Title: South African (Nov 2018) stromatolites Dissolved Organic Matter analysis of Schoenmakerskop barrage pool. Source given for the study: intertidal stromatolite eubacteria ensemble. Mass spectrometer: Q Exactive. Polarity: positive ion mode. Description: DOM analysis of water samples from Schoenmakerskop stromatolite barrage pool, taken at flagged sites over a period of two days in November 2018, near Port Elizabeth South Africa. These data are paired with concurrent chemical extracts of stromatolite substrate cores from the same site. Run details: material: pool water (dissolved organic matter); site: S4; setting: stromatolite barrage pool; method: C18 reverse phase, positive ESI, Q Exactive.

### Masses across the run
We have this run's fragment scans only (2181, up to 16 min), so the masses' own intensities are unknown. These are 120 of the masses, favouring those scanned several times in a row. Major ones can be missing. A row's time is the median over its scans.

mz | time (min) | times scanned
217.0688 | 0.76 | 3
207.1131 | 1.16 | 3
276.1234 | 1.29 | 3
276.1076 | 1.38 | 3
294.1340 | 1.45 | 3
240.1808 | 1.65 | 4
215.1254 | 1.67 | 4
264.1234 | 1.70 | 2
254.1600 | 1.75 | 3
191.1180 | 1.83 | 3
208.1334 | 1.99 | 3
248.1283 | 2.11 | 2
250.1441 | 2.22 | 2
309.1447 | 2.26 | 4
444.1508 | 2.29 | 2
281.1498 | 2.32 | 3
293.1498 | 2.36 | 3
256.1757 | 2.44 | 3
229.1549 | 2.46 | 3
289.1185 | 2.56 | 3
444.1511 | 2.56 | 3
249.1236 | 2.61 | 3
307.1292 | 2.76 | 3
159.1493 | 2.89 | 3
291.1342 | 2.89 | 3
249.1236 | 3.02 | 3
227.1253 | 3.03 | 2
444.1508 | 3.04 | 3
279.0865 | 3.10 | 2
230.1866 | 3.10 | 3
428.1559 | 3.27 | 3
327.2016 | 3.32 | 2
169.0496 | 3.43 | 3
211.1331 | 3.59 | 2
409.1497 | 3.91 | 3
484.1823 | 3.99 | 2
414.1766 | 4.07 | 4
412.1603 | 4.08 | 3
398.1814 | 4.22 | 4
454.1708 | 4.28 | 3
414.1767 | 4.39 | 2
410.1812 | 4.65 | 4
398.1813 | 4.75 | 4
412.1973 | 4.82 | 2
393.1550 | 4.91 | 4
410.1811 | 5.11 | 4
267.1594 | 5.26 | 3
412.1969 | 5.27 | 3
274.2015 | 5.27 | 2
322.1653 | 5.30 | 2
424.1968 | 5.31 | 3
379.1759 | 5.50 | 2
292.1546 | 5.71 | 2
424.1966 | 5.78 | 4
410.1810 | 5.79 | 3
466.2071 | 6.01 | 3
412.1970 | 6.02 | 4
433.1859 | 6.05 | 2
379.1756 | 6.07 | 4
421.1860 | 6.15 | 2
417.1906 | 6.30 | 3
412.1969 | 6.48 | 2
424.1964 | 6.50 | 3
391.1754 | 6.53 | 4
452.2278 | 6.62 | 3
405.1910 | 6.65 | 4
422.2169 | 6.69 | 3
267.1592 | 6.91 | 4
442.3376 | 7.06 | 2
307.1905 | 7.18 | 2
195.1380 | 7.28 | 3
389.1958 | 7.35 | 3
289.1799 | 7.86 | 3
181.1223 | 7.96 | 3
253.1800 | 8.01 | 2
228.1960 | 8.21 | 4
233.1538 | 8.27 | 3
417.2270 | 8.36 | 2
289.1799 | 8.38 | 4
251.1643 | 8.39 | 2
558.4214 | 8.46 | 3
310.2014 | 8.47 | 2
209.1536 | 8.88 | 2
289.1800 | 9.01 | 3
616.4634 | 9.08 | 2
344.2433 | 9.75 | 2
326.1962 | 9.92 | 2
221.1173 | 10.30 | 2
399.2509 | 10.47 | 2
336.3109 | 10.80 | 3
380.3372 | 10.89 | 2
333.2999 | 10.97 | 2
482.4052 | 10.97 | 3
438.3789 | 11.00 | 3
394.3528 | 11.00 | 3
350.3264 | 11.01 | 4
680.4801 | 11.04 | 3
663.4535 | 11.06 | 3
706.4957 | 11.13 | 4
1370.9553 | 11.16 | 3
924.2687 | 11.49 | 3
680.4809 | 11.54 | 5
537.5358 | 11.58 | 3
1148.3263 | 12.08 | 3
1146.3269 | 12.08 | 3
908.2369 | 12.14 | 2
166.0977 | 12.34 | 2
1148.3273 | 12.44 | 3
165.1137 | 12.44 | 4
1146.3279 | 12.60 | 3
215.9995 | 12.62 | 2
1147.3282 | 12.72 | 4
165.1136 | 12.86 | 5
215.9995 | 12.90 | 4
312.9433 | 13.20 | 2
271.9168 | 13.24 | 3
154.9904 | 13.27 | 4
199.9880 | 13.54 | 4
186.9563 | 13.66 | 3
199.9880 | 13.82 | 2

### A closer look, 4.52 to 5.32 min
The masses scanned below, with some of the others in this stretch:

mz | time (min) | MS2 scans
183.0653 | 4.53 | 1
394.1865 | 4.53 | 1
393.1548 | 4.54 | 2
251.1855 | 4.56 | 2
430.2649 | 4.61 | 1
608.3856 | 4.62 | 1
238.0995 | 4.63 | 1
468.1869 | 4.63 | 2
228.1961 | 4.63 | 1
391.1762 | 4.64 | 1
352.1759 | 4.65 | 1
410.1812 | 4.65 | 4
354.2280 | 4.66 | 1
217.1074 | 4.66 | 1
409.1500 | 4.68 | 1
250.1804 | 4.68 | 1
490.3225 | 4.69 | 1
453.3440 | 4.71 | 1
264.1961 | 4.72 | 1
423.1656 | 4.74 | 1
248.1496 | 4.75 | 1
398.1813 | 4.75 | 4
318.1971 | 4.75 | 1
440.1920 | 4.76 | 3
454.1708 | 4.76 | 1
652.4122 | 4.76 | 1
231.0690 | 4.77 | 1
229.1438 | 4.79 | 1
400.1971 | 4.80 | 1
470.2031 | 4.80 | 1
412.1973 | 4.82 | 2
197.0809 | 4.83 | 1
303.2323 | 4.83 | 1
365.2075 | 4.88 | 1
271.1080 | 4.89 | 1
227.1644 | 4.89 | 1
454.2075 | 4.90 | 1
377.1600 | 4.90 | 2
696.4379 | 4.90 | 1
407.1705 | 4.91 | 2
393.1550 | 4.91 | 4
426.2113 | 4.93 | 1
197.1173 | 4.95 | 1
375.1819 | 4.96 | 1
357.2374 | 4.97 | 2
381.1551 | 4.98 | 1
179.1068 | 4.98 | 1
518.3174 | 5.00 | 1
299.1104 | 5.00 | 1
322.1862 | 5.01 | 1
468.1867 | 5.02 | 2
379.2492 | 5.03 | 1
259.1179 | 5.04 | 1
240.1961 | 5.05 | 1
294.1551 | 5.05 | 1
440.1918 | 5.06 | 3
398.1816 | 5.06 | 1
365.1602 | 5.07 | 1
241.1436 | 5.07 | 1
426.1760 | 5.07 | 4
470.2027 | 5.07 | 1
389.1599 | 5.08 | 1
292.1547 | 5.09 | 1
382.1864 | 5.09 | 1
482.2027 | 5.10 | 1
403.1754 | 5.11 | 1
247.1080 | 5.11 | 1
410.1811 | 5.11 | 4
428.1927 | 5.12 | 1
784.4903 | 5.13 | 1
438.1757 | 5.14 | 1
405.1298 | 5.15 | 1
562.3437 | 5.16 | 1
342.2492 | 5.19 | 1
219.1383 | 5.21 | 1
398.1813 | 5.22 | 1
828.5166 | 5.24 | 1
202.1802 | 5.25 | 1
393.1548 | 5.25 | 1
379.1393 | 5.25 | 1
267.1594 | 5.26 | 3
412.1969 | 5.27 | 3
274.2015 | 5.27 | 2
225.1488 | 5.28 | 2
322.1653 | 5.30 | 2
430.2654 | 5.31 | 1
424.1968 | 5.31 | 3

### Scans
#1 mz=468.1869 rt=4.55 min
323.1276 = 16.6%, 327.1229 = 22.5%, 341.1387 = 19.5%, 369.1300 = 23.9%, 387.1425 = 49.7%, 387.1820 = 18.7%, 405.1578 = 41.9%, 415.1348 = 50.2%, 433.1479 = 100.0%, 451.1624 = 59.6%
Likely formula C22H26O10 ([M+NH4]+, ion C22H30NO10+).
Fragment ions:
433.1479: C22H25O9+ (loss of H2O + NH3)
341.1387: C20H21O5+
327.1229: C19H19O5+
323.1276: C20H19O4+

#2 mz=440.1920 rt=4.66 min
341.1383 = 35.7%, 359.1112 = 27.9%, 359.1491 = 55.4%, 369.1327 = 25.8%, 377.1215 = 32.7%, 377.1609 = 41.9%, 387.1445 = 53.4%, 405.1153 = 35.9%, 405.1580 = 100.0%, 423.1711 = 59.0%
Likely formula C21H26O9 ([M+NH4]+, ion C21H30NO9+).
Fragment ions:
387.1445: C21H23O7+ (loss of 2 H2O + NH3)
369.1327: C21H21O6+
359.1491: C20H23O6+
341.1383: C20H21O5+

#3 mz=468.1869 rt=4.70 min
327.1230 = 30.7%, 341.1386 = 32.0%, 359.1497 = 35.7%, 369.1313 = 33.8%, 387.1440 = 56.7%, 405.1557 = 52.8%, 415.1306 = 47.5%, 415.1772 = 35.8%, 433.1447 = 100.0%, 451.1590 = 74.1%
Likely formula C22H26O10 ([M+NH4]+, ion C22H30NO10+).
Fragment ions:
451.1590: C22H27O10+ (loss of NH3)
405.1557: C21H25O8+ (loss of CH5NO2)
387.1440: C21H23O7+
359.1497: C20H23O6+
341.1386: C20H21O5+
327.1230: C19H19O5+

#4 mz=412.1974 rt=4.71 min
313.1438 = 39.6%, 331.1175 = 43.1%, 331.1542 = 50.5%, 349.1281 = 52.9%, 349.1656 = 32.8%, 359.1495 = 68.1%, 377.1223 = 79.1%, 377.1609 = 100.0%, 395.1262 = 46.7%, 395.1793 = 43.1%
Likely formula C20H26O8 ([M+NH4]+, ion C20H30NO8+). This scan alone may not settle the call.
Fragment ions:
359.1495: C20H23O6+ (loss of 2 H2O + NH3)
349.1656: C19H25O6+ (loss of CH5NO2)
349.1281: C18H21O7+
331.1542: C19H23O5+
331.1175: C18H19O6+
313.1438: C19H21O4+

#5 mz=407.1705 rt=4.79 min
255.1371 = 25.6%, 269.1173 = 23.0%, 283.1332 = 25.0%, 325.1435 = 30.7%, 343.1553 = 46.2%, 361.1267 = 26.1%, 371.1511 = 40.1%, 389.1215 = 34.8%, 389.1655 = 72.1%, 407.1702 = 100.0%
Likely formula C21H26O8 ([M+H]+, ion C21H27O8+).
Fragment ions:
407.1702: C21H27O8+ (precursor)
325.1435: C20H21O4+
283.1332: C18H19O3+
269.1173: C17H17O3+
255.1371: C17H19O2+

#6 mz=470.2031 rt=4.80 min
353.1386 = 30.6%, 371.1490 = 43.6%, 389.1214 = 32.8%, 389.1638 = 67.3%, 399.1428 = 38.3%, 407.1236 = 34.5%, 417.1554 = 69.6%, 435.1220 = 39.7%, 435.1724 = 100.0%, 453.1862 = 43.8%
The ion is C22H32NO10+.
Fragment ions:
417.1554: C22H25O8+ (loss of 2 H2O + NH3)
399.1428: C22H23O7+
371.1490: C21H23O6+
353.1386: C21H21O5+

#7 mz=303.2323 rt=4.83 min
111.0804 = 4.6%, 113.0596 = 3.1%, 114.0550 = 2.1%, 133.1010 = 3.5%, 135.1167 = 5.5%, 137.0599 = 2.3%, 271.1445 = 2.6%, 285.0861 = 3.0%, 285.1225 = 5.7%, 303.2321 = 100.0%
The ion is C20H31O2+.
Fragment ions:
303.2321: C20H31O2+ (precursor)
137.0599: C8H9O2+
135.1167: C10H15+
113.0596: C6H9O2+
111.0804: C7H11O+
Structure candidates for C20H30O2 [M+H]+, most likely first:
Mibolerone, CC1CC2=CC(=O)CCC2C2CCC3(C)C(CCC3(C)O)C12 (0.29)
other (0.71)

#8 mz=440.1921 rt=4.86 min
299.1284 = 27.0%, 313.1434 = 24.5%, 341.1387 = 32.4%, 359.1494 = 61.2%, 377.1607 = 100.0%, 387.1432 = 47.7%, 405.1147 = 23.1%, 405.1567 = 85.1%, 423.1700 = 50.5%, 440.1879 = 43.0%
Likely formula C21H26O9 ([M+NH4]+, ion C21H30NO9+).
Fragment ions:
440.1879: C21H30NO9+ (precursor)
387.1432: C21H23O7+ (loss of 2 H2O + NH3)
359.1494: C20H23O6+
341.1387: C20H21O5+
313.1434: C19H21O4+
299.1284: C18H19O4+

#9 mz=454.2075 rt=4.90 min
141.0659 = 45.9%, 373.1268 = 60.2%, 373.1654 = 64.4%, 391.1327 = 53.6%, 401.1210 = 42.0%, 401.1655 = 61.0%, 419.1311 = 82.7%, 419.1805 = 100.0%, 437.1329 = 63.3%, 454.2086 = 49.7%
The ion is C22H32NO9+. This scan alone may not settle the call.

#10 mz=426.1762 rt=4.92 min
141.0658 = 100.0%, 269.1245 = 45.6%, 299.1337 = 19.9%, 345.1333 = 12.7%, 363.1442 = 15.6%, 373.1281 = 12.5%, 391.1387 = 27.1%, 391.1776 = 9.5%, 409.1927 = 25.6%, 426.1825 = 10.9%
Ion formula probably C20H28NO9+. This ion alone may not settle the call.

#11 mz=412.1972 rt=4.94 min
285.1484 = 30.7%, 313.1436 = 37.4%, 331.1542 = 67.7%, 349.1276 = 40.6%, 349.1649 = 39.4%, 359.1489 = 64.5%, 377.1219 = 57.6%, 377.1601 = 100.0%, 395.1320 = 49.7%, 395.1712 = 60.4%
Likely formula C20H26O8 ([M+NH4]+, ion C20H30NO8+).
Fragment ions:
395.1712: C20H27O8+ (loss of NH3)
377.1601: C20H25O7+ (loss of H2O + NH3)
359.1489: C20H23O6+ (loss of 2 H2O + NH3)
349.1649: C19H25O6+ (loss of CH5NO2)
349.1276: C18H21O7+
331.1542: C19H23O5+
313.1436: C19H21O4+
285.1484: C18H21O3+

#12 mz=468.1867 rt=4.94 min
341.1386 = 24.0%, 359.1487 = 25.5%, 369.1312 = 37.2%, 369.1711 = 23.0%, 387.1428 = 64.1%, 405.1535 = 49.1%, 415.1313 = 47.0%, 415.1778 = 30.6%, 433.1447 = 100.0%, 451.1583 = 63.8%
Ion formula probably C22H30NO10+.
Fragment ions:
405.1535: C21H25O8+ (loss of CH5NO2)
387.1428: C21H23O7+
359.1487: C20H23O6+
341.1386: C20H21O5+

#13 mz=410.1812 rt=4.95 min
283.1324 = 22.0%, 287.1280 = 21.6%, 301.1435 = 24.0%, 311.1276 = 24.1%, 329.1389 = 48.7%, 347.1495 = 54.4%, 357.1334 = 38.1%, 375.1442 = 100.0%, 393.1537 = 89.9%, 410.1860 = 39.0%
Likely formula C20H24O8 ([M+NH4]+, ion C20H28NO8+).
Fragment ions:
393.1537: C20H25O8+ (loss of NH3)
375.1442: C20H23O7+ (loss of H2O + NH3)
357.1334: C20H21O6+ (loss of 2 H2O + NH3)
347.1495: C19H23O6+ (loss of CH5NO2)
329.1389: C19H21O5+
311.1276: C19H19O4+
301.1435: C18H21O4+
287.1280: C17H19O4+
283.1324: C18H19O3+

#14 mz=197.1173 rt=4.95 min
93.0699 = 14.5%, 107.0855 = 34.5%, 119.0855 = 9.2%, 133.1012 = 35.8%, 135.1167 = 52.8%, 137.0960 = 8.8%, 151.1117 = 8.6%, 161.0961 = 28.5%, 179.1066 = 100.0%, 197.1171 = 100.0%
Neutral formula C11H16O3 ([M+H]+); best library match Loliolide, SMILES CC1(C)CC(O)CC2(C)OC(=O)C=C12.
Fragment ions:
197.1171: C11H17O3+ (precursor)
179.1066: C11H15O2+ (loss of H2O)
161.0961: C11H13O+ (loss of 2 H2O)
151.1117: C10H15O+ (loss of CH2O2)
137.0960: C9H13O+ (loss of C2H4O2)
135.1167: C10H15+ (loss of CH2O3)
119.0855: C9H11+ (loss of C2H6O3)
107.0855: C8H11+ (loss of C3H6O3)
93.0699: C7H9+

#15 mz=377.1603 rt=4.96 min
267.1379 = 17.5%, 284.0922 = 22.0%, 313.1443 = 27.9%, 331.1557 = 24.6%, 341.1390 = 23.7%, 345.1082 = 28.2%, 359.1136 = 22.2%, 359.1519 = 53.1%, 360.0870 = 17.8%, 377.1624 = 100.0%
Mass differences fit 2 H2O to 341.1390, CH2O2 to 331.1557, CH2O2 + H2O to 313.1443. No confident formula. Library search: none.

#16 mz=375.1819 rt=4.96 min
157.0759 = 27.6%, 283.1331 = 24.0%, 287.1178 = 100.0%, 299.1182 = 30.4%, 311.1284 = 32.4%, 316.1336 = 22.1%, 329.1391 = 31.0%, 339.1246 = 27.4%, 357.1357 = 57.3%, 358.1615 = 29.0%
Mass differences fit C2H6O to 329.1391. Low-mass fragments fit 157.0759 C10H9N2+. No confident formula. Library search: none.

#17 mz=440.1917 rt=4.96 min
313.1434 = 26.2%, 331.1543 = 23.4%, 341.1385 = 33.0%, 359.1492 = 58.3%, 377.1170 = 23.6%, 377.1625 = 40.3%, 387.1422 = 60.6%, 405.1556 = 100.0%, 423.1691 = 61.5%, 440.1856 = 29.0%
Likely formula C21H26O9 ([M+NH4]+, ion C21H30NO9+).
Fragment ions:
405.1556: C21H25O8+ (loss of H2O + NH3)
359.1492: C20H23O6+
341.1385: C20H21O5+
331.1543: C19H23O5+
313.1434: C19H21O4+

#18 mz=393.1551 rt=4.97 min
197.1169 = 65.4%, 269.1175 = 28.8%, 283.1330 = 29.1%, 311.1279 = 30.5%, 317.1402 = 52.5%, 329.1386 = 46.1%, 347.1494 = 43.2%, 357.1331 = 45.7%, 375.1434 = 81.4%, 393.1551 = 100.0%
Likely formula C20H24O8 ([M+H]+, ion C20H25O8+).
Fragment ions:
393.1551: C20H25O8+ (precursor)
375.1434: C20H23O7+ (loss of H2O)
357.1331: C20H21O6+ (loss of 2 H2O)
347.1494: C19H23O6+ (loss of CH2O2)
329.1386: C19H21O5+ (loss of CH2O2 + H2O)
311.1279: C19H19O4+
283.1330: C18H19O3+
269.1175: C17H17O3+
197.1169: C11H17O3+

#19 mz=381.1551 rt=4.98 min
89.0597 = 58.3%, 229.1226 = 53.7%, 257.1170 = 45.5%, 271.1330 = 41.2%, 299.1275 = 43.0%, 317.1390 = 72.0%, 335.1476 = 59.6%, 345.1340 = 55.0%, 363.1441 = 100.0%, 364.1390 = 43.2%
Likely formula C19H24O8 ([M+H]+, ion C19H25O8+).
Fragment ions:
363.1441: C19H23O7+ (loss of H2O)
345.1340: C19H21O6+ (loss of 2 H2O)
317.1390: C18H21O5+ (loss of CH2O2 + H2O)
299.1275: C18H19O4+
271.1330: C17H19O3+
257.1170: C16H17O3+
229.1226: C15H17O2+
89.0597: C4H9O2+

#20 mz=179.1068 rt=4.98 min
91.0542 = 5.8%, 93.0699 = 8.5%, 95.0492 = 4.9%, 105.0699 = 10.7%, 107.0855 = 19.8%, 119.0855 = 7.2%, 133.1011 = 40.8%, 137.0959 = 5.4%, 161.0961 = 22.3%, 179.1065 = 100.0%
The ion is C11H15O2+.
Fragment ions:
179.1065: C11H15O2+ (precursor)
161.0961: C11H13O+ (loss of H2O)
137.0959: C9H13O+ (loss of C2H2O)
119.0855: C9H11+ (loss of C2H4O2)
107.0855: C8H11+ (loss of C3H4O2)
105.0699: C8H9+ (loss of C3H6O2)
95.0492: C6H7O+ (loss of C5H8O)
93.0699: C7H9+ (loss of C4H6O2)
91.0542: C7H7+ (loss of C4H8O2)

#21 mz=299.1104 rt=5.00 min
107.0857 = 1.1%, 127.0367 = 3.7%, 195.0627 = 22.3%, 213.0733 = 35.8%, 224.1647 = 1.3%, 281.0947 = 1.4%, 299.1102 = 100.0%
Likely formula C12H20O7 ([M+Na]+, ion C12H20NaO7+).
Fragment ions:
299.1102: C12H20NaO7+ (precursor)
213.0733: C8H14NaO5+ (loss of C4H6O2)
195.0627: C8H12NaO4+
127.0367: C4H8NaO3+
Structure candidates for C12H20O7 [M+Na]+, most likely first:
3R-[3R-(3R-Hydroxybutyryloxy)-butyryloxy)buteric acid, CC(O)CC(=O)OC(C)CC(=O)OC(C)CC(=O)O (0.49)
other (0.51)

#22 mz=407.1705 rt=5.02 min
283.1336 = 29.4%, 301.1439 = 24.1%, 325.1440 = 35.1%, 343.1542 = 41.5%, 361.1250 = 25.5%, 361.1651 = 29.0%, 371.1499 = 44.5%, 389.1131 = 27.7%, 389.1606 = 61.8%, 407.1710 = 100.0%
The ion is C21H27O8+.
Fragment ions:
407.1710: C21H27O8+ (precursor)
389.1606: C21H25O7+ (loss of H2O)
371.1499: C21H23O6+ (loss of 2 H2O)
361.1651: C20H25O6+ (loss of CH2O2)
343.1542: C20H23O5+ (loss of CH2O2 + H2O)
325.1440: C20H21O4+
301.1439: C18H21O4+
283.1336: C18H19O3+

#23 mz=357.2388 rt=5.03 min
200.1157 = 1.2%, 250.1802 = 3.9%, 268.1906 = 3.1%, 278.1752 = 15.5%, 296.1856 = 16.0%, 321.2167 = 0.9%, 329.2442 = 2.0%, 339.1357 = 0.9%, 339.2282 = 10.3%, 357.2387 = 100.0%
The ion is C18H33N2O5+.
Fragment ions:
357.2387: C18H33N2O5+ (precursor)
339.2282: C18H31N2O4+ (loss of H2O)
329.2442: C17H33N2O4+ (loss of CO)
321.2167: C18H29N2O3+ (loss of 2 H2O)
296.1856: C16H26NO4+ (loss of C2H7NO)
278.1752: C16H24NO3+
268.1906: C15H26NO3+ (loss of C3H7NO2)
250.1802: C15H24NO2+

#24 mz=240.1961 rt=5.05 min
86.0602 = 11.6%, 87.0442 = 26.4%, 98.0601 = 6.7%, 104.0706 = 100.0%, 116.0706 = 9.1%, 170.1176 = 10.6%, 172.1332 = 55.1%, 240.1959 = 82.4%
Likely formula C14H25NO2 ([M+H]+, ion C14H26NO2+).
Fragment ions:
240.1959: C14H26NO2+ (precursor)
172.1332: C9H18NO2+ (loss of C5H8)
170.1176: C9H16NO2+ (loss of C5H10)
116.0706: C5H10NO2+
104.0706: C4H10NO2+
98.0601: C5H8NO+
87.0442: C4H7O2+
86.0602: C4H8NO+
Structure candidates for C14H25NO2 [M+H]+, most likely first:
CC(C)=CCN(CC=C(C)C)CCCC(=O)O (in silico) (0.11)
other (0.89)

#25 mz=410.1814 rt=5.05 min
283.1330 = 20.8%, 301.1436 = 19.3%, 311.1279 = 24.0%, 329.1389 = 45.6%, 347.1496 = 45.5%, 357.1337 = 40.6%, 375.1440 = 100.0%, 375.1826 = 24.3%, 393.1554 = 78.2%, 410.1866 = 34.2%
Likely formula C20H24O8 ([M+NH4]+, ion C20H28NO8+).
Fragment ions:
393.1554: C20H25O8+ (loss of NH3)
375.1440: C20H23O7+ (loss of H2O + NH3)
357.1337: C20H21O6+ (loss of 2 H2O + NH3)
347.1496: C19H23O6+ (loss of CH5NO2)
329.1389: C19H21O5+
311.1279: C19H19O4+
301.1436: C18H21O4+
283.1330: C18H19O3+

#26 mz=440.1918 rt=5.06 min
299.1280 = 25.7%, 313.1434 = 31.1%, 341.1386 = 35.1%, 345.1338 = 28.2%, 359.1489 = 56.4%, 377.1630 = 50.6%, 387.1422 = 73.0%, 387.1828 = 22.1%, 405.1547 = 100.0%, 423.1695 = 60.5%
Likely formula C21H26O9 ([M+NH4]+, ion C21H30NO9+).
Fragment ions:
405.1547: C21H25O8+ (loss of H2O + NH3)
359.1489: C20H23O6+
345.1338: C19H21O6+
341.1386: C20H21O5+
313.1434: C19H21O4+
299.1280: C18H19O4+

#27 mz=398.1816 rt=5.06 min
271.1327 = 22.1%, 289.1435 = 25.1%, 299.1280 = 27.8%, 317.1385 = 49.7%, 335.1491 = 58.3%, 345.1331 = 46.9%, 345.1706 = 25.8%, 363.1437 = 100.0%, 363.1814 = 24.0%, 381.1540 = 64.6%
Comes out with scan 19, and the two masses fit one molecule, C19H24O8, as [M+H]+ there and [M+NH4]+ here. The ion is then C19H28NO8+.
Fragment ions:
381.1540: C19H25O8+ (loss of NH3)
363.1437: C19H23O7+ (loss of H2O + NH3)
345.1331: C19H21O6+ (loss of 2 H2O + NH3)
335.1491: C18H23O6+ (loss of CH5NO2)
317.1385: C18H21O5+
299.1280: C18H19O4+
289.1435: C17H21O4+
271.1327: C17H19O3+

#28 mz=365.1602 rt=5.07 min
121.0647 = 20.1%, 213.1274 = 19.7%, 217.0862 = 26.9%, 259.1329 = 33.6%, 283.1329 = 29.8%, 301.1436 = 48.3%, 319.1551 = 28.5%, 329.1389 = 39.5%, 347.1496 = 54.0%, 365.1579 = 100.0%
The ion is C19H25O7+.
Fragment ions:
365.1579: C19H25O7+ (precursor)
347.1496: C19H23O6+ (loss of H2O)
329.1389: C19H21O5+ (loss of 2 H2O)
301.1436: C18H21O4+ (loss of CH2O2 + H2O)
283.1329: C18H19O3+
259.1329: C16H19O3+
217.0862: C13H13O3+
213.1274: C15H17O+
121.0647: C8H9O+

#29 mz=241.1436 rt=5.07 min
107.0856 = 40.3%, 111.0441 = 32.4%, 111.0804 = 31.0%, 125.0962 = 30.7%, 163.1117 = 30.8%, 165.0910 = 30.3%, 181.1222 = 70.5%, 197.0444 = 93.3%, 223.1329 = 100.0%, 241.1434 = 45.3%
Likely formula C13H20O4 ([M+H]+, ion C13H21O4+).
Fragment ions:
241.1434: C13H21O4+ (precursor)
223.1329: C13H19O3+ (loss of H2O)
181.1222: C11H17O2+ (loss of C2H4O2)
165.0910: C10H13O2+ (loss of C3H8O2)
163.1117: C11H15O+ (loss of C2H6O3)
125.0962: C8H13O+
111.0804: C7H11O+
111.0441: C6H7O2+
107.0856: C8H11+

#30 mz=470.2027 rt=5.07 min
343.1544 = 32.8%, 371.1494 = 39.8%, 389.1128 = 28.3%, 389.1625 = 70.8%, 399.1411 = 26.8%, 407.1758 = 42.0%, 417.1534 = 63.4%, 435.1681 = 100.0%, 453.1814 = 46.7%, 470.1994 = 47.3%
Likely formula C22H28O10 ([M+NH4]+, ion C22H32NO10+).
Fragment ions:
470.1994: C22H32NO10+ (precursor)
417.1534: C22H25O8+ (loss of 2 H2O + NH3)
371.1494: C21H23O6+
343.1544: C20H23O5+

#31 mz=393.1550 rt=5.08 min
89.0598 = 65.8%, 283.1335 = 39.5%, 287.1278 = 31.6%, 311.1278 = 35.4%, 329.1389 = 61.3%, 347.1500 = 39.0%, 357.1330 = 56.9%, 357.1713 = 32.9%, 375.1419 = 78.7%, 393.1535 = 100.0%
The ion is C20H25O8+.
Fragment ions:
393.1535: C20H25O8+ (precursor)
357.1330: C20H21O6+ (loss of 2 H2O)
347.1500: C19H23O6+ (loss of CH2O2)
329.1389: C19H21O5+ (loss of CH2O2 + H2O)
311.1278: C19H19O4+
287.1278: C17H19O4+
283.1335: C18H19O3+
89.0598: C4H9O2+

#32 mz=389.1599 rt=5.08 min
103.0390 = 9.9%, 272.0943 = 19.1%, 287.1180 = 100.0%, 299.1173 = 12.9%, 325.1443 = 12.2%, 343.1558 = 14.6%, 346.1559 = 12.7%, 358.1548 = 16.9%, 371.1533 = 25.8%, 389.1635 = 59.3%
Mass differences fit CH2O2 + H2O to 325.1443. Low-mass fragments fit 103.0390 C4H7O3+. Formula candidates: C22H21N4O3+, score 0.14. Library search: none.

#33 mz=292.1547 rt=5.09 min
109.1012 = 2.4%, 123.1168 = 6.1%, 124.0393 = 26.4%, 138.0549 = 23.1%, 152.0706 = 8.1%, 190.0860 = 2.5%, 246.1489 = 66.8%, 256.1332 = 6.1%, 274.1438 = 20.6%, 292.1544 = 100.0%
Likely formula C16H21NO4 ([M+H]+, ion C16H22NO4+).
Fragment ions:
292.1544: C16H22NO4+ (precursor)
274.1438: C16H20NO3+ (loss of H2O)
256.1332: C16H18NO2+ (loss of 2 H2O)
246.1489: C15H20NO2+ (loss of CH2O2)
152.0706: C8H10NO2+
138.0549: C7H8NO2+
124.0393: C6H6NO2+
123.1168: C9H15+

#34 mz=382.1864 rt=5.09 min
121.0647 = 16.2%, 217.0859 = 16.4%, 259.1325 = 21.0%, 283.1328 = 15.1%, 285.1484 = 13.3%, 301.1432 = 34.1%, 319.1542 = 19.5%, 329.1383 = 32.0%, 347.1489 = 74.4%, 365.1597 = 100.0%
The ion is C19H28NO7+.
Fragment ions:
365.1597: C19H25O7+ (loss of NH3)
347.1489: C19H23O6+ (loss of H2O + NH3)
329.1383: C19H21O5+ (loss of 2 H2O + NH3)
319.1542: C18H23O5+ (loss of CH5NO2)
301.1432: C18H21O4+
285.1484: C18H21O3+
283.1328: C18H19O3+
259.1325: C16H19O3+
217.0859: C13H13O3+
121.0647: C8H9O+

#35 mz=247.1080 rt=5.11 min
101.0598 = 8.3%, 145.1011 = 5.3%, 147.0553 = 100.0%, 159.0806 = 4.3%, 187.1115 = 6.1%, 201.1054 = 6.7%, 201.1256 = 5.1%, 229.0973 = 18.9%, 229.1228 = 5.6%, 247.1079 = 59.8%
Likely formula C13H14N2O3 ([M+H]+, ion C13H15N2O3+).
Fragment ions:
247.1079: C13H15N2O3+ (precursor)
229.0973: C13H13N2O2+ (loss of H2O)
159.0806: C11H11O+ (loss of C2H4N2O2)
147.0553: C8H7N2O+
145.1011: C11H13+
101.0598: C5H9O2+

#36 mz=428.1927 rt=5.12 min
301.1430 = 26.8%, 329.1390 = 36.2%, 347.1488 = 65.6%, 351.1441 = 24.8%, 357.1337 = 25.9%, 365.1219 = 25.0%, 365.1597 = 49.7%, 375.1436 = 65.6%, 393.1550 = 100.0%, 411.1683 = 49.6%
Likely formula C20H26O9 ([M+NH4]+, ion C20H30NO9+).
Fragment ions:
393.1550: C20H25O8+ (loss of H2O + NH3)
375.1436: C20H23O7+ (loss of 2 H2O + NH3)
365.1597: C19H25O7+ (loss of CH5NO2)
365.1219: C18H21O8+
357.1337: C20H21O6+
351.1441: C18H23O7+ (loss of C2H7NO2)
347.1488: C19H23O6+
329.1390: C19H21O5+
301.1430: C18H21O4+

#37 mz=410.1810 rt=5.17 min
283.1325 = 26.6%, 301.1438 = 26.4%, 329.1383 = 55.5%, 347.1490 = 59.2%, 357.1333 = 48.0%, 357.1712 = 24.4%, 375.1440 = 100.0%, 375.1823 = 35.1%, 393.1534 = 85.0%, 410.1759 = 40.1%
Likely formula C20H24O8 ([M+NH4]+, ion C20H28NO8+).
Fragment ions:
393.1534: C20H25O8+ (loss of NH3)
375.1440: C20H23O7+ (loss of H2O + NH3)
357.1333: C20H21O6+ (loss of 2 H2O + NH3)
347.1490: C19H23O6+ (loss of CH5NO2)
329.1383: C19H21O5+
301.1438: C18H21O4+
283.1325: C18H19O3+

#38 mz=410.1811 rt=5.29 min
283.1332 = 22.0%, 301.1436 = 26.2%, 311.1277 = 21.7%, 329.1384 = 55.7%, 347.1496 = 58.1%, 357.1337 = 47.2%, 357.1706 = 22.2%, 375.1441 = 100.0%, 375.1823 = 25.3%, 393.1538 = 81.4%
Likely formula C20H24O8 ([M+NH4]+, ion C20H28NO8+).
Fragment ions:
393.1538: C20H25O8+ (loss of NH3)
375.1441: C20H23O7+ (loss of H2O + NH3)
357.1337: C20H21O6+ (loss of 2 H2O + NH3)
347.1496: C19H23O6+ (loss of CH5NO2)
329.1384: C19H21O5+
311.1277: C19H19O4+
301.1436: C18H21O4+
283.1332: C18H19O3+

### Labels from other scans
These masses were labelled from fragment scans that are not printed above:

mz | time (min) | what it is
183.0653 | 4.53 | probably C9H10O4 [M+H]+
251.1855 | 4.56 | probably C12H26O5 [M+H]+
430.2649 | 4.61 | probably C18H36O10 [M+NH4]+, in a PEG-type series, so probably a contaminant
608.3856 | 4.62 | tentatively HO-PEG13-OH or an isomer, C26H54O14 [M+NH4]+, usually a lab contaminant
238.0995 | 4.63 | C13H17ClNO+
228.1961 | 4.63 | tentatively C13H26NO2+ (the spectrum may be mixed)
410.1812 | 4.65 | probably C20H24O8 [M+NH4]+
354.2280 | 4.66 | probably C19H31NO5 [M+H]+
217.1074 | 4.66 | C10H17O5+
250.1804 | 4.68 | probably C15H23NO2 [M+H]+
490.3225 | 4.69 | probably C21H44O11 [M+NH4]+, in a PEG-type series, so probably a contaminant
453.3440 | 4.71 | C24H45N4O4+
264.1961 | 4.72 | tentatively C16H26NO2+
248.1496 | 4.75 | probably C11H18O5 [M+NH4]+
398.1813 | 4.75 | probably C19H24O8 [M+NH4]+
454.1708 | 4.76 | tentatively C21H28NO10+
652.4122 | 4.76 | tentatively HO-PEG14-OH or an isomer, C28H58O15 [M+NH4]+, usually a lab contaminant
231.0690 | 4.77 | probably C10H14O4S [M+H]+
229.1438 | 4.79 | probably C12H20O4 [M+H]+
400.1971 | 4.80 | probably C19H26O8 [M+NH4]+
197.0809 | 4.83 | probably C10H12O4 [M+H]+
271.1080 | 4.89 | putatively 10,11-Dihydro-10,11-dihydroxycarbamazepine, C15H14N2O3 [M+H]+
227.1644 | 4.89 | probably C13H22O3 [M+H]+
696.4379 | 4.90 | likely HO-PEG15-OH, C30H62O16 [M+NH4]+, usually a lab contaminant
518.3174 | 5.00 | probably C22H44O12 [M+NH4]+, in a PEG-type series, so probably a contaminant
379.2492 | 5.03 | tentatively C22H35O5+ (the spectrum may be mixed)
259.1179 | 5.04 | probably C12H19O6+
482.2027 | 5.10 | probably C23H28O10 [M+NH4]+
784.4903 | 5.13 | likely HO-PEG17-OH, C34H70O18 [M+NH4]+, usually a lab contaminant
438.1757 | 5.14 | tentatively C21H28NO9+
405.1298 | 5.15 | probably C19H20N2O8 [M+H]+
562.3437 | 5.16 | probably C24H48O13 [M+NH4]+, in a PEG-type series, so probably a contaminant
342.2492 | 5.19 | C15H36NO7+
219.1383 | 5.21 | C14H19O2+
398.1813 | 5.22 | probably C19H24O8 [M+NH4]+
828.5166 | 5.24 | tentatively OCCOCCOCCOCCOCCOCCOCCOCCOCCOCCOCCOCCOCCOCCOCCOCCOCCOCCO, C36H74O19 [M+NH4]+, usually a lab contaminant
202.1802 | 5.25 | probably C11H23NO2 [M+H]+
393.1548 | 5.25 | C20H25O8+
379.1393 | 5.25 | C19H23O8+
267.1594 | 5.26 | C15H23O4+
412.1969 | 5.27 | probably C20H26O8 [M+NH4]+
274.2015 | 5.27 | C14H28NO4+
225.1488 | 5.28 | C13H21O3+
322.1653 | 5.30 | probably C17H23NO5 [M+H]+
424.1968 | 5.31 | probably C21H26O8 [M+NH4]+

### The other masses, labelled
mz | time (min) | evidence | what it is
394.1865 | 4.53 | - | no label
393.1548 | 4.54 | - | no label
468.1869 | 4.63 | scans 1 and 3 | probably C22H26O10 [M+NH4]+
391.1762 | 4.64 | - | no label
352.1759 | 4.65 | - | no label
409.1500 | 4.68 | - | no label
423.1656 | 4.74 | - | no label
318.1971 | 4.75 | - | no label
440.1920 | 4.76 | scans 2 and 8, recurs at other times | probably C21H26O9 [M+NH4]+ (perhaps background, or a peak's tail)
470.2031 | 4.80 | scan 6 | C22H32NO10+
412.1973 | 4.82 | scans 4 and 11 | probably C20H26O8 [M+NH4]+
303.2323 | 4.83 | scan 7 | C20H31O2+
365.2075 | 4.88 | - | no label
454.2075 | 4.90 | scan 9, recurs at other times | probably C22H32NO9+ (perhaps background, or a peak's tail)
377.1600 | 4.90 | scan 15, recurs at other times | no label (perhaps background, or a peak's tail)
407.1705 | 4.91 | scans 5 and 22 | probably C21H26O8 [M+H]+
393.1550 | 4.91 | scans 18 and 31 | probably C20H24O8 [M+H]+
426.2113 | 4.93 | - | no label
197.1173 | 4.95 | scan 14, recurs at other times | putatively Loliolide, C11H16O3 [M+H]+ (perhaps background, or a peak's tail)
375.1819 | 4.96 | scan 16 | no label
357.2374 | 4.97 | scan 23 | C18H33N2O5+
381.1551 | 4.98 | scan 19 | probably C19H24O8 [M+H]+
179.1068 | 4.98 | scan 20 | C11H15O2+
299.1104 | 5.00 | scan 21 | probably C12H20O7 [M+Na]+
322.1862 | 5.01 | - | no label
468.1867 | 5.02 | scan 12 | tentatively C22H30NO10+
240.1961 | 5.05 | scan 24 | probably C14H25NO2 [M+H]+
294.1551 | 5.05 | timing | probably [M+NH4]+ of the molecule that gives 299.1104 (C12H20O7)
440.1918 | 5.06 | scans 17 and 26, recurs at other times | probably C21H26O9 [M+NH4]+ (perhaps background, or a peak's tail)
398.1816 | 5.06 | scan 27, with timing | probably [M+NH4]+ of the molecule that gives 381.1551 (C19H24O8)
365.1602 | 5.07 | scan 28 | C19H25O7+
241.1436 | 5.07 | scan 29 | probably C13H20O4 [M+H]+
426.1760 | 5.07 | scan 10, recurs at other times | tentatively C20H28NO9+ (perhaps background, or a peak's tail)
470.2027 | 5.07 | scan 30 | probably C22H28O10 [M+NH4]+
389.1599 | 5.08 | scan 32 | no label
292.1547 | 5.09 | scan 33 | probably C16H21NO4 [M+H]+
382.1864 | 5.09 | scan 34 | C19H28NO7+
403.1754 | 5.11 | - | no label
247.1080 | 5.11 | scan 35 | probably C13H14N2O3 [M+H]+
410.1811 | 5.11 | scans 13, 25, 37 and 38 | probably C20H24O8 [M+NH4]+
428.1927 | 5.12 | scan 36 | probably C20H26O9 [M+NH4]+
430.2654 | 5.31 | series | likely an ethoxylated polymer, in a series with steps of C2H4O

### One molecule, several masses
- At 4.98 min, 2 masses probably come from one molecule, C19H24O8: 381.1551 [M+H]+ and 398.1816 [M+NH4]+.
- At 5.00 min, 2 masses probably come from one molecule, C12H20O7: 299.1104 [M+Na]+ and 294.1551 [M+NH4]+.